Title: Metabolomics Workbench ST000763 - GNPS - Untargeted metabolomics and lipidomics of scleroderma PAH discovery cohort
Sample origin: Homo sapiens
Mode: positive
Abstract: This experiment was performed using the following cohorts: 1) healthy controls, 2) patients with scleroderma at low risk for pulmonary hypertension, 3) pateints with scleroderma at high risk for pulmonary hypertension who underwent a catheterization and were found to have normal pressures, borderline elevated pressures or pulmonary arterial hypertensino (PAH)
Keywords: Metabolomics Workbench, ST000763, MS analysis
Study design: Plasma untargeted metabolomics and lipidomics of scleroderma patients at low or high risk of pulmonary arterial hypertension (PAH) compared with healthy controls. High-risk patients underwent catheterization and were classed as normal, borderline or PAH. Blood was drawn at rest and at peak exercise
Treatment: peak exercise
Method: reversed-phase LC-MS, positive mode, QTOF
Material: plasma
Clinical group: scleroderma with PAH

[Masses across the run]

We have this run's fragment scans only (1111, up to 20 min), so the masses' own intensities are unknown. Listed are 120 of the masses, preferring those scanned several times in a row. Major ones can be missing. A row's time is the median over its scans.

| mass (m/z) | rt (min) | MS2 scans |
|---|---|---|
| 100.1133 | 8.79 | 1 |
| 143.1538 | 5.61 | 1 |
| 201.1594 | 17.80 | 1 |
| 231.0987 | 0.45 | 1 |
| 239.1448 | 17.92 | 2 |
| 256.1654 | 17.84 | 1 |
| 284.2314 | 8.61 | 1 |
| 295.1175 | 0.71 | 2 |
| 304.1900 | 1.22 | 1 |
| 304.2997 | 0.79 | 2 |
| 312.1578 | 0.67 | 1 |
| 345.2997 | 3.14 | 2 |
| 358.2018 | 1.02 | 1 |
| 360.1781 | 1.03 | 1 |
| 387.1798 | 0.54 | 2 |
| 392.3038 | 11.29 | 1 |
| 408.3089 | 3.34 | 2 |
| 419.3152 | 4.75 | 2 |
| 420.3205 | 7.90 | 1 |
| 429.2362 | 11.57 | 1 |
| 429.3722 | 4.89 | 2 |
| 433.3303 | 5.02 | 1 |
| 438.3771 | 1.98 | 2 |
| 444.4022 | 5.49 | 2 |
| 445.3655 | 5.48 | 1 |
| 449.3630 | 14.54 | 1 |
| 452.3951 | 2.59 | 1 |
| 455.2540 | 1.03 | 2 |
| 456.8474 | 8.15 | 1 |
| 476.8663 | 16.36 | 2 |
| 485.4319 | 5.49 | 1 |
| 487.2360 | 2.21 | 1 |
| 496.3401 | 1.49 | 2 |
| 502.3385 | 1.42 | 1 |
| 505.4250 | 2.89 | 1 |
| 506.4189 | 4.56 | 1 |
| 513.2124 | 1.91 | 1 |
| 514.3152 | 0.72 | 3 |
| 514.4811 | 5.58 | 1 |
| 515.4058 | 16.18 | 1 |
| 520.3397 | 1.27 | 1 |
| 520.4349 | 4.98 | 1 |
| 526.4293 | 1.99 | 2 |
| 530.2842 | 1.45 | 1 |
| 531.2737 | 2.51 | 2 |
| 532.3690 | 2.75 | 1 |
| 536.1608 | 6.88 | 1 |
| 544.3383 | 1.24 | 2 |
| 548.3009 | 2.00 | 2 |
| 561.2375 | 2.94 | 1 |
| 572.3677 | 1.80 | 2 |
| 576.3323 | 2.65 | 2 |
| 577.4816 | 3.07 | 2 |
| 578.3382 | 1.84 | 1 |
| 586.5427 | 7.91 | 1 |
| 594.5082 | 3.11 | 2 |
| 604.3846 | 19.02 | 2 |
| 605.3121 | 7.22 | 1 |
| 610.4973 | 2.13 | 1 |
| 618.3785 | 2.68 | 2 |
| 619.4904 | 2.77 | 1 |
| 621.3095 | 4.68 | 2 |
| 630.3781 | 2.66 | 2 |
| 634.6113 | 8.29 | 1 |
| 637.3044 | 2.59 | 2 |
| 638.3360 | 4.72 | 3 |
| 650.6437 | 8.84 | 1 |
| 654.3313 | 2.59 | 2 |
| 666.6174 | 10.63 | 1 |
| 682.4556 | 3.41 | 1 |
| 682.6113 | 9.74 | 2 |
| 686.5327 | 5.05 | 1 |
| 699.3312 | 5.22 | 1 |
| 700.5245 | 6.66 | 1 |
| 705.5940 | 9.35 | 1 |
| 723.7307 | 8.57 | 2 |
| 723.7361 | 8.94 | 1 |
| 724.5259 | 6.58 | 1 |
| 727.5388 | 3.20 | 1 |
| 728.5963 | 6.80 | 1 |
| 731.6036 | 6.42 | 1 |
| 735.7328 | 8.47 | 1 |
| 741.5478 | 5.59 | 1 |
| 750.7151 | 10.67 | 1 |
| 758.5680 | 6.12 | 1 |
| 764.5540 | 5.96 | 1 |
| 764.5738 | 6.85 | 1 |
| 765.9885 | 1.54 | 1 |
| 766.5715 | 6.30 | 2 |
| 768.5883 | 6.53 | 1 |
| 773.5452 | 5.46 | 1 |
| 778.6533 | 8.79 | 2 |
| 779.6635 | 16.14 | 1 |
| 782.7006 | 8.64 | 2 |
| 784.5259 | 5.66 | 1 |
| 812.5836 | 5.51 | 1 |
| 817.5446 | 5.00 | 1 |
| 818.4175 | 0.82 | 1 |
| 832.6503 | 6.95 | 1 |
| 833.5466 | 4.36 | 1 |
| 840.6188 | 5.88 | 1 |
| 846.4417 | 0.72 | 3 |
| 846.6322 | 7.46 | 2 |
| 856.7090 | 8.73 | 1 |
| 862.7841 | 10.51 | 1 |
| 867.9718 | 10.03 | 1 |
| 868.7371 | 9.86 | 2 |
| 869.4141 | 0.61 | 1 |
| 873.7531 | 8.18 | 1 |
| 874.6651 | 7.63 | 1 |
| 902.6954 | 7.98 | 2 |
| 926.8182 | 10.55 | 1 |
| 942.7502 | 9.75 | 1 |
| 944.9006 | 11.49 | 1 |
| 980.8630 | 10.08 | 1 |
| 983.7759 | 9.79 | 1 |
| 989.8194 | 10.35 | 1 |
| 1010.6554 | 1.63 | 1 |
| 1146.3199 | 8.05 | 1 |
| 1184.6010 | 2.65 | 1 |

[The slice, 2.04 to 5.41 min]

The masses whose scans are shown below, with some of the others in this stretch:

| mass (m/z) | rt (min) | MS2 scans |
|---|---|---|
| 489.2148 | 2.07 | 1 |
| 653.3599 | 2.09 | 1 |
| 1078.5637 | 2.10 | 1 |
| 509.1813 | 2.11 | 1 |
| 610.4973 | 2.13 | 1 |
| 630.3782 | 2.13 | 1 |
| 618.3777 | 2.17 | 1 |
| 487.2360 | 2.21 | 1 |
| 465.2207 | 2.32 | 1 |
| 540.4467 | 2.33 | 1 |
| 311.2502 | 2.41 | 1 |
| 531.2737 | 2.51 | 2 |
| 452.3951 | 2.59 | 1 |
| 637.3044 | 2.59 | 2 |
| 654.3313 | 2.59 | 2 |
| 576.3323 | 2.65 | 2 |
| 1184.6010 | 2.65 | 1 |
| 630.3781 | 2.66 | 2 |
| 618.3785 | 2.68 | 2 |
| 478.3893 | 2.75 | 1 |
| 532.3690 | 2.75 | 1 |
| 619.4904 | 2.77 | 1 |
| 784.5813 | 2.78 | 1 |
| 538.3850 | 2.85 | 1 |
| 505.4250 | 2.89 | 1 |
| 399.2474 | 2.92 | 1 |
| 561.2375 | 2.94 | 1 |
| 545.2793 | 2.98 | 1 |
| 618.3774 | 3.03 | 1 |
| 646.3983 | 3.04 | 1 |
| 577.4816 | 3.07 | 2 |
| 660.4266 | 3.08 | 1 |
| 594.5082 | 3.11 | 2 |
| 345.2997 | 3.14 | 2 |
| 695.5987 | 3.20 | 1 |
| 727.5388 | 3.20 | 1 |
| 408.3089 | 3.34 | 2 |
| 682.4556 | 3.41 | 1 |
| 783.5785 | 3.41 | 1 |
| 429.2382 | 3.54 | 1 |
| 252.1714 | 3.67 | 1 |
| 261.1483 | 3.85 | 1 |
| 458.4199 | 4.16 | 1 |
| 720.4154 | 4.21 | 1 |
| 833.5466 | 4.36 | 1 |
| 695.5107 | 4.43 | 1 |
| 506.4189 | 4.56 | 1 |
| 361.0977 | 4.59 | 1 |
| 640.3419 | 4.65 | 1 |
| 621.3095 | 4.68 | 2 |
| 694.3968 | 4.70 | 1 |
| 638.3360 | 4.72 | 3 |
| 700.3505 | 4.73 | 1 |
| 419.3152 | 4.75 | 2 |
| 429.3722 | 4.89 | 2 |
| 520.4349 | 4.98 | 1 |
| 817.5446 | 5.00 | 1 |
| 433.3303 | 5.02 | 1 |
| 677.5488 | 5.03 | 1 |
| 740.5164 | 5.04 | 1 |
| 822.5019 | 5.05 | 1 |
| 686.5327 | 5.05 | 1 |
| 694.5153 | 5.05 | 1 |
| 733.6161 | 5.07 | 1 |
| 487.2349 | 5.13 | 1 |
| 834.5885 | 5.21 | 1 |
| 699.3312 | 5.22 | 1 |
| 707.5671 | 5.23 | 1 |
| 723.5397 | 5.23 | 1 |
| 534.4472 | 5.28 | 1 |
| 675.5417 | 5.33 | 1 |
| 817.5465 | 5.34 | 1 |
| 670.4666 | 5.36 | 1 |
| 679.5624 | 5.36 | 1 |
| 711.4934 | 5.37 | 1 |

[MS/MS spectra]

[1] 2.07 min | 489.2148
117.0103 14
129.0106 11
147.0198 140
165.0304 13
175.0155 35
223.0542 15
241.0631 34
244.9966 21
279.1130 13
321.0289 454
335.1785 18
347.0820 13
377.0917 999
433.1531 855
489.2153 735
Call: Tentative composition C23H39O7P2+. This ion alone may not settle the call. Confidence 0.78.
Assigned peaks: 489.2153: C23H39O7P2+ precursor | 433.1531: C19H31O7P2+ | 377.0917: C15H23O7P2+ | 321.0289: C11H15O7P2+ | 147.0198: C5H8O3P+

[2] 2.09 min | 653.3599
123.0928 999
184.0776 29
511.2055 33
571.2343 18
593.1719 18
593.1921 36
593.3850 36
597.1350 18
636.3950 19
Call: Tentative composition C40H49N2O6+. Confidence 0.59.
Assigned peaks: 123.0928: C7H11N2+
Candidates for C40H49N2O6 [M]+, with the chance of each: CCCCCCCCC(Oc1ccc(C(=O)Oc2ccc(OC(=O)c3ccc(OCCCC)cc3)cc2)cc1)[n+]1ccc(N(C)C)cc1, p=16% | not listed, p=84%

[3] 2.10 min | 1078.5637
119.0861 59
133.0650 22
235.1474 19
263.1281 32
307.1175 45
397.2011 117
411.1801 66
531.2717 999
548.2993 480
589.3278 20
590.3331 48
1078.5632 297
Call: Tentative composition C66H80NO12+. This ion alone may not settle the call. Some main peaks are unassigned, so the spectrum may be mixed.

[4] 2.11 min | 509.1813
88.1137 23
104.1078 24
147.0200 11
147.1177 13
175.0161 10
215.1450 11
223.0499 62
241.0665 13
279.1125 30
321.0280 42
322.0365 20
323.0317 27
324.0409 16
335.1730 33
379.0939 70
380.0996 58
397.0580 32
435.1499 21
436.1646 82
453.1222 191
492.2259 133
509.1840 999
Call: Neutral losses: C4H8 to 453.1222. Low-mass fragments fit 147.1177 C11H15+, 104.1078 C5H14NO+.

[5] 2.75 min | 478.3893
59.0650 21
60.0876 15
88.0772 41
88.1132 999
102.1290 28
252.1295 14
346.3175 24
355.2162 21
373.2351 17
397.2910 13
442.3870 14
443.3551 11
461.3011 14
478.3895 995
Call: The ion is C29H52NO4+. Confidence 0.97.
Assigned peaks: 478.3895: C29H52NO4+ precursor | 88.1132: C5H14N+

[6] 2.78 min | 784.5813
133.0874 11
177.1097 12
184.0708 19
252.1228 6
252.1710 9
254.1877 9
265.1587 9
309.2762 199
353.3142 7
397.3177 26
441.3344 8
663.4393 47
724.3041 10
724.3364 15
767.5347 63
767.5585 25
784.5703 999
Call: Tentative composition C44H83NO8P+.

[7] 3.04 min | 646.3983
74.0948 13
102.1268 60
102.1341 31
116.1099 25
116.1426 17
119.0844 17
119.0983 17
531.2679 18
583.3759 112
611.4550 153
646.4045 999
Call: Low-mass fragments fit 116.1426 C7H18N+, 102.1268 C6H16N+.

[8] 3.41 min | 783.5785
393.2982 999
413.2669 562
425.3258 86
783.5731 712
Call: Likely formula C46H80O8 ([M+Na]+, ion C46H80NaO8+). Confidence 0.83.

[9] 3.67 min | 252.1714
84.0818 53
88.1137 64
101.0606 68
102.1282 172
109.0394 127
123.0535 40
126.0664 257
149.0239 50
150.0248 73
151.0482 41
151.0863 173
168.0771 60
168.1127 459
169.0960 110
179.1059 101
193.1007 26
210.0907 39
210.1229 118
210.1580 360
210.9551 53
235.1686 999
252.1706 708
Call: Low-mass fragments fit 109.0394 C5H5N2O+, 102.1282 C6H16N+, 101.0606 C5H9O2+, 84.0818 C5H10N+.

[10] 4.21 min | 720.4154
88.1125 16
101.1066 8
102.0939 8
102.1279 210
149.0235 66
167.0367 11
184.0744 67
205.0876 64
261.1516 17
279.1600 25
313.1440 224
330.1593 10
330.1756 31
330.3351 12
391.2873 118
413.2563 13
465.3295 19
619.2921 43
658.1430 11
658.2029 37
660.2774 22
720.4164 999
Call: Formula candidates: C35H62NO14+, score 0.14. Low-mass fragments fit 102.1279 C6H16N+, 88.1125 C5H14N+.

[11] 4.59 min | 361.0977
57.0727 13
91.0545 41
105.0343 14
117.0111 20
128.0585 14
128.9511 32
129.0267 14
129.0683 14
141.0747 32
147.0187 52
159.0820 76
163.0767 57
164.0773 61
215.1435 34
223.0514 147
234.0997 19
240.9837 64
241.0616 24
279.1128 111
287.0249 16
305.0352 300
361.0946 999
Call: Tentative composition C15H23O6P2+. May be an in-source fragment. Confidence 0.69.
Assigned peaks: 361.0946: C15H23O6P2+ precursor | 305.0352: C11H15O6P2+ | 287.0249: C11H13O5P2+ | 279.1128: C15H20O3P+ | 223.0514: C11H12O3P+ | 105.0343: C7H5O+ | 91.0545: C7H7+

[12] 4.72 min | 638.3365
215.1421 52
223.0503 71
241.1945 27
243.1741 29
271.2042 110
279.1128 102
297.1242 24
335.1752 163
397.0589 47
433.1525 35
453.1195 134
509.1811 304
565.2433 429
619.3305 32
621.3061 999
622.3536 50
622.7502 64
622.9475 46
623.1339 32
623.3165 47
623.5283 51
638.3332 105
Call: Tentative composition C33H54NO7P2+. Confidence 0.59.
Assigned peaks: 638.3332: C33H54NO7P2+ precursor | 621.3061: C33H51O7P2+ | 453.1195: C21H27O7P2+ | 397.0589: C17H19O7P2+ | 271.2042: C19H27O+ | 215.1421: C15H19O+
Candidates for C33H50O7P2 [M+NH4]+, with the chance of each: CC(C)(C)c1ccc(OP2OCC3(CO2)COP(=O)(Oc2ccc(C(C)(C)C)cc2C(C)(C)C)OC3)c(C(C)(C)C)c1, p=39% | not listed, p=61%

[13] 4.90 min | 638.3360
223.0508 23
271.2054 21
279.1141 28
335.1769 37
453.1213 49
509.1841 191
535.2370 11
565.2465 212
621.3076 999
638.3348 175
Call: Tentative composition C33H54NO7P2+. Confidence 0.59.
Assigned peaks: 638.3348: C33H54NO7P2+ precursor | 621.3076: C33H51O7P2+ | 565.2465: C29H43O7P2+ | 509.1841: C25H35O7P2+ | 453.1213: C21H27O7P2+
Candidates for C33H50O7P2 [M+NH4]+, with the chance of each: CC(C)(C)c1ccc(OP2OCC3(CO2)COP(=O)(Oc2ccc(C(C)(C)C)cc2C(C)(C)C)OC3)c(C(C)(C)C)c1, p=39% | not listed, p=61%

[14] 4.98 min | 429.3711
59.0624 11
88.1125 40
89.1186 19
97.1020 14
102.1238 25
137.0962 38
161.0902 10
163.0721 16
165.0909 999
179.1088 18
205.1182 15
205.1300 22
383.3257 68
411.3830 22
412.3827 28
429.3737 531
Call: The ion is C29H49O2+. This scan alone may not settle the call. Confidence 0.91.
Assigned peaks: 429.3737: C29H49O2+ precursor | 165.0909: C10H13O2+

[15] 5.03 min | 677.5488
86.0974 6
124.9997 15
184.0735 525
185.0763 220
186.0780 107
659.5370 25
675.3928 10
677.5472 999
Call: Probably SM 32:1;O2, C37H75N2O6P, as [M+H]+. The selected precursor is its M+2 isotope peak. Confidence 0.86.

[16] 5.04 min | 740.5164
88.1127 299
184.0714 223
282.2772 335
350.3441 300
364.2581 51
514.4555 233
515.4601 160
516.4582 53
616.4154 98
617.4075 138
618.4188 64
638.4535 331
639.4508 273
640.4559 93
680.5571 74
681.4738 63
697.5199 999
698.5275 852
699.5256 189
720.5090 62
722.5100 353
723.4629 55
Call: Neutral losses: H2O to 722.5100. Low-mass fragments fit 88.1127 C5H14N+.

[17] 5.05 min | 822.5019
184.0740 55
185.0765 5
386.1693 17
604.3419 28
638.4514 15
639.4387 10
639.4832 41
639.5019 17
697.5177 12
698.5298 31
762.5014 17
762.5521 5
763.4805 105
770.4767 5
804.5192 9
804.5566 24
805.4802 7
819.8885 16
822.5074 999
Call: phosphatidylcholine; PC 40:12; C48H72NO8P; [M+H]+. Only the total of carbons and double bonds is known.
Assigned peaks: 822.5074: C48H73NO8P+ precursor | 805.4802: C48H70O8P+ | 770.4767: C44H69NO8P+ | 697.5177: C47H69O4+ | 604.3419: C33H51NO7P+ | 184.0740: C5H15NO4P+

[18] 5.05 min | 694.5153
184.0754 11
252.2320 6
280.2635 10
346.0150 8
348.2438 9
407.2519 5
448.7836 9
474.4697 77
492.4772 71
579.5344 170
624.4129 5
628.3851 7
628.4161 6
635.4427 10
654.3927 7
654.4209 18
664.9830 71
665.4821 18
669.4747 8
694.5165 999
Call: Formula candidates: C40H73NO6P+, score 0.58. Under C40H73NO6P+: fragment formulas: 635.4427 C37H64O6P+, 492.4772 C32H62NO2+, 474.4697 C32H60NO+, 280.2635 C18H34NO+, 184.0754 C12H10NO+.

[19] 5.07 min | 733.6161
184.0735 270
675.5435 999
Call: A weak lead: SM 36:0;O2, C41H85N2O6P, [M+H]+. Confidence 0.68.
Assigned peaks: 675.5435: C37H76N2O6P+ | 184.0735: C5H15NO4P+

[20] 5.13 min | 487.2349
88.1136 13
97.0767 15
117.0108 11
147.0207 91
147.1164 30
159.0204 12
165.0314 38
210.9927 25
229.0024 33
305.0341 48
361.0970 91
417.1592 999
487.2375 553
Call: Likely formula C24H40O6P2 ([M+H]+, ion C24H41O6P2+). Confidence 0.78.
Assigned peaks: 487.2375: C24H41O6P2+ precursor | 417.1592: C19H31O6P2+ | 361.0970: C15H23O6P2+ | 305.0341: C11H15O6P2+ | 147.0207: C5H8O3P+
Candidates for C24H40O6P2 [M+H]+, with the chance of each: CC(C)(C)COP1OCC2(CO1)COP(Oc1ccc(C(C)(C)C)cc1C(C)(C)C)OC2 (in silico), p=20% | not listed, p=80%

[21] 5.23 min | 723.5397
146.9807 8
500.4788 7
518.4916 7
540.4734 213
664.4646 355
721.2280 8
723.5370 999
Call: A weak lead: SM 34:2;O2, C39H77N2O6P, [M+Na]+. Confidence 0.55.
Assigned peaks: 723.5370: C39H77N2NaO6P+ precursor | 664.4646: C36H68NNaO6P+

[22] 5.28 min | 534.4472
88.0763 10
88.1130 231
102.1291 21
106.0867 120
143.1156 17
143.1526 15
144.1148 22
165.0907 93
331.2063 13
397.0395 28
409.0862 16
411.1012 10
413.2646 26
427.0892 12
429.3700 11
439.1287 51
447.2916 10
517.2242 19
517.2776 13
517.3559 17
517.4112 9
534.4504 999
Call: Formula candidates: C33H60NO4+, score 0.13. Low-mass fragments fit 106.0867 C4H12NO2+, 88.1130 C5H14N+.

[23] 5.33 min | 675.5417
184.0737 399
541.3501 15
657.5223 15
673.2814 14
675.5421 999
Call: Likely formula C37H75N2O6P ([M+H]+, ion C37H76N2O6P+). Confidence 0.90.
Assigned peaks: 675.5421: C37H76N2O6P+ precursor | 184.0737: C5H15NO4P+

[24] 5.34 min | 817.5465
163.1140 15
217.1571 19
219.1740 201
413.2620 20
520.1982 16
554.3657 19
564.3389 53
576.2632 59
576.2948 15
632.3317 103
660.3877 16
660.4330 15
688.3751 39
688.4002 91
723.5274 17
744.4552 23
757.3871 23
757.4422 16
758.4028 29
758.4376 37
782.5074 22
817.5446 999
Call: Tentative composition C48H73N4O7+. This scan alone may not settle the call. Confidence 0.73.
Assigned peaks: 817.5446: C48H73N4O7+ precursor | 782.5074: C48H68N3O6+ | 744.4552: C44H62N3O7+ | 723.5274: C44H71N2O6+ | 688.4002: C40H54N3O7+ | 660.4330: C40H58N3O5+ | 660.3877: C40H54NO7+ | 632.3317: C36H46N3O7+ | 576.2948: C34H42NO7+ | 554.3657: C37H48NO3+ | 219.1740: C15H23O+

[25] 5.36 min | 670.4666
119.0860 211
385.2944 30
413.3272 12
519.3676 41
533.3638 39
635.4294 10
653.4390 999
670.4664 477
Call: Likely formula C40H60O7 ([M+NH4]+, ion C40H64NO7+). Confidence 0.79.
Assigned peaks: 670.4664: C40H64NO7+ precursor | 653.4390: C40H61O7+ | 519.3676: C31H51O6+ | 119.0860: C9H11+

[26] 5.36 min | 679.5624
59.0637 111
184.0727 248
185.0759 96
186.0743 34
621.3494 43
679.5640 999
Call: Tentative composition C37H78N2O6P+. The selected precursor is its M+2 isotope peak.

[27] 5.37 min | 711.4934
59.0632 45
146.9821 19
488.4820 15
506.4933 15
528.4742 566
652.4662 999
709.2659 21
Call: Tentative composition C42H67N2O7+. This ion alone may not settle the call. Confidence 0.80.
Assigned peaks: 652.4662: C41H64O6+•

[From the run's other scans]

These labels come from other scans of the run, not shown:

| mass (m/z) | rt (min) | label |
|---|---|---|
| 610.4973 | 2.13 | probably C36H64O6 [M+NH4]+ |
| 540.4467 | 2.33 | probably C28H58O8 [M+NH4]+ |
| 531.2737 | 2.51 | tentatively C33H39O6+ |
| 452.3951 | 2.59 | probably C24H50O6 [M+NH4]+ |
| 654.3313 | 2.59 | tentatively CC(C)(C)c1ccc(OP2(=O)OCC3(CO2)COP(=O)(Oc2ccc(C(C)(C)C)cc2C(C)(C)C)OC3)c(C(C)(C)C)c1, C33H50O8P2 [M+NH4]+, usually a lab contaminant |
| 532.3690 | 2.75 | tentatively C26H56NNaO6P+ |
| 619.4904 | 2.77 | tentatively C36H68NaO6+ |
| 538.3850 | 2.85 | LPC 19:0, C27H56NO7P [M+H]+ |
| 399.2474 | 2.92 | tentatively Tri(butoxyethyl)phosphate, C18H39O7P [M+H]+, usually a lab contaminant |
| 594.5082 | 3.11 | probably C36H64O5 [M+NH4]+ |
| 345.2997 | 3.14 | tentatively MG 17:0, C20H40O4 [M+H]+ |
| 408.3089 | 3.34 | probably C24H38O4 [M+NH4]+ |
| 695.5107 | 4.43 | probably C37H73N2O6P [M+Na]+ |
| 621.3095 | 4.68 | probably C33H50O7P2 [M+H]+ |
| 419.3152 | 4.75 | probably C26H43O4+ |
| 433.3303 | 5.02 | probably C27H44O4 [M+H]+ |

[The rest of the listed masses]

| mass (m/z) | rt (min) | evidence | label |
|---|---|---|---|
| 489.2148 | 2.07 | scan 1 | tentatively C23H39O7P2+ |
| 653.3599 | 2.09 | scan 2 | tentatively C40H49N2O6+ |
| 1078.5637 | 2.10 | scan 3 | tentatively C66H80NO12+ (the spectrum may be mixed) |
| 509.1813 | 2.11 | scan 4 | no label |
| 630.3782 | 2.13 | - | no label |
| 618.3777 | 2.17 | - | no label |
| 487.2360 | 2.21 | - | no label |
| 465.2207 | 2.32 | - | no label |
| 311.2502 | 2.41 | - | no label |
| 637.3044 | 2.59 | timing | probably [M+H]+ of the molecule that gives 654.3313 (C33H50O8P2), usually a lab contaminant |
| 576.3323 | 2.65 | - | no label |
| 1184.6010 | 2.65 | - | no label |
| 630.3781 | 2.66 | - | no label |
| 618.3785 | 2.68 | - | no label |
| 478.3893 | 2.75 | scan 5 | C29H52NO4+ |
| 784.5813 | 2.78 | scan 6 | tentatively C44H83NO8P+ |
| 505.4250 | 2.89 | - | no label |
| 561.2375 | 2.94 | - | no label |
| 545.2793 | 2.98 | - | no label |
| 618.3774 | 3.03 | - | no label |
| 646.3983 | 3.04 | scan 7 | no label |
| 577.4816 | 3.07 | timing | probably [M+H]+ of the molecule that gives 594.5082 (C36H64O5) |
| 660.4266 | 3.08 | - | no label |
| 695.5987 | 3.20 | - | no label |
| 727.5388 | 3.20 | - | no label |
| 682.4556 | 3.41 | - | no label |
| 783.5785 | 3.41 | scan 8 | probably C46H80O8 [M+Na]+ |
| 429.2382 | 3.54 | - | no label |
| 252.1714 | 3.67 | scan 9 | no label |
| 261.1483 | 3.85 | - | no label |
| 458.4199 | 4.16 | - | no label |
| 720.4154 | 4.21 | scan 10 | no label |
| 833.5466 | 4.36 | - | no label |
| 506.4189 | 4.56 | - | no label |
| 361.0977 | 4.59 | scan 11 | tentatively C15H23O6P2+ |
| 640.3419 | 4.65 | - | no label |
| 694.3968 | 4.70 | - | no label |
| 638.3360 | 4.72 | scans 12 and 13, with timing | probably [M+NH4]+ of the molecule that gives 621.3095 (C33H50O7P2) |
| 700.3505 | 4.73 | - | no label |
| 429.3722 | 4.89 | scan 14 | probably C29H49O2+ |
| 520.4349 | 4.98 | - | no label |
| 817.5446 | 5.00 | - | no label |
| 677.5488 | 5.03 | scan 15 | perhaps an isotope peak of C37H76N2O6P+ |
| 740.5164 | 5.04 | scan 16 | no label |
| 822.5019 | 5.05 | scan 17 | PC 40:12, C48H72NO8P [M+H]+ |
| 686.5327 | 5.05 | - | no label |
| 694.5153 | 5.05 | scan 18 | no label |
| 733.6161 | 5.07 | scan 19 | tentatively SM 36:0;O2, C41H85N2O6P [M+H]+ |
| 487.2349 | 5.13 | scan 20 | probably C24H40O6P2 [M+H]+ |
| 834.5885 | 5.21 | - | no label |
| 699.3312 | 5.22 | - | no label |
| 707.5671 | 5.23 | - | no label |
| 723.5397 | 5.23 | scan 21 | tentatively SM 34:2;O2, C39H77N2O6P [M+Na]+ |
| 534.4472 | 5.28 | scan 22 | no label |
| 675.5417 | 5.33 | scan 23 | probably C37H75N2O6P [M+H]+ |
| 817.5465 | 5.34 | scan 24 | tentatively C48H73N4O7+ |
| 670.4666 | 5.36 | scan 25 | probably C40H60O7 [M+NH4]+ |
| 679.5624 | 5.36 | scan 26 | perhaps an isotope peak of C37H78N2O6P+ |
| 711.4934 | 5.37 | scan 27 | tentatively C42H67N2O7+ |

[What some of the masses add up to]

- At 2.59 min, 2 masses probably come from one molecule, tentatively CC(C)(C)c1ccc(OP2(=O)OCC3(CO2)COP(=O)(Oc2ccc(C(C)(C)C)cc2C(C)(C)C)OC3)c(C(C)(C)C)c1 (C33H50O8P2), usually a lab contaminant: 654.3313 [M+NH4]+ and 637.3044 [M+H]+.
- At 3.11 min, 2 masses probably come from one molecule, C36H64O5: 594.5082 [M+NH4]+ and 577.4816 [M+H]+.
- At 4.68 min, 2 masses probably come from one molecule, C33H50O7P2: 621.3095 [M+H]+ and 638.3360 [M+NH4]+.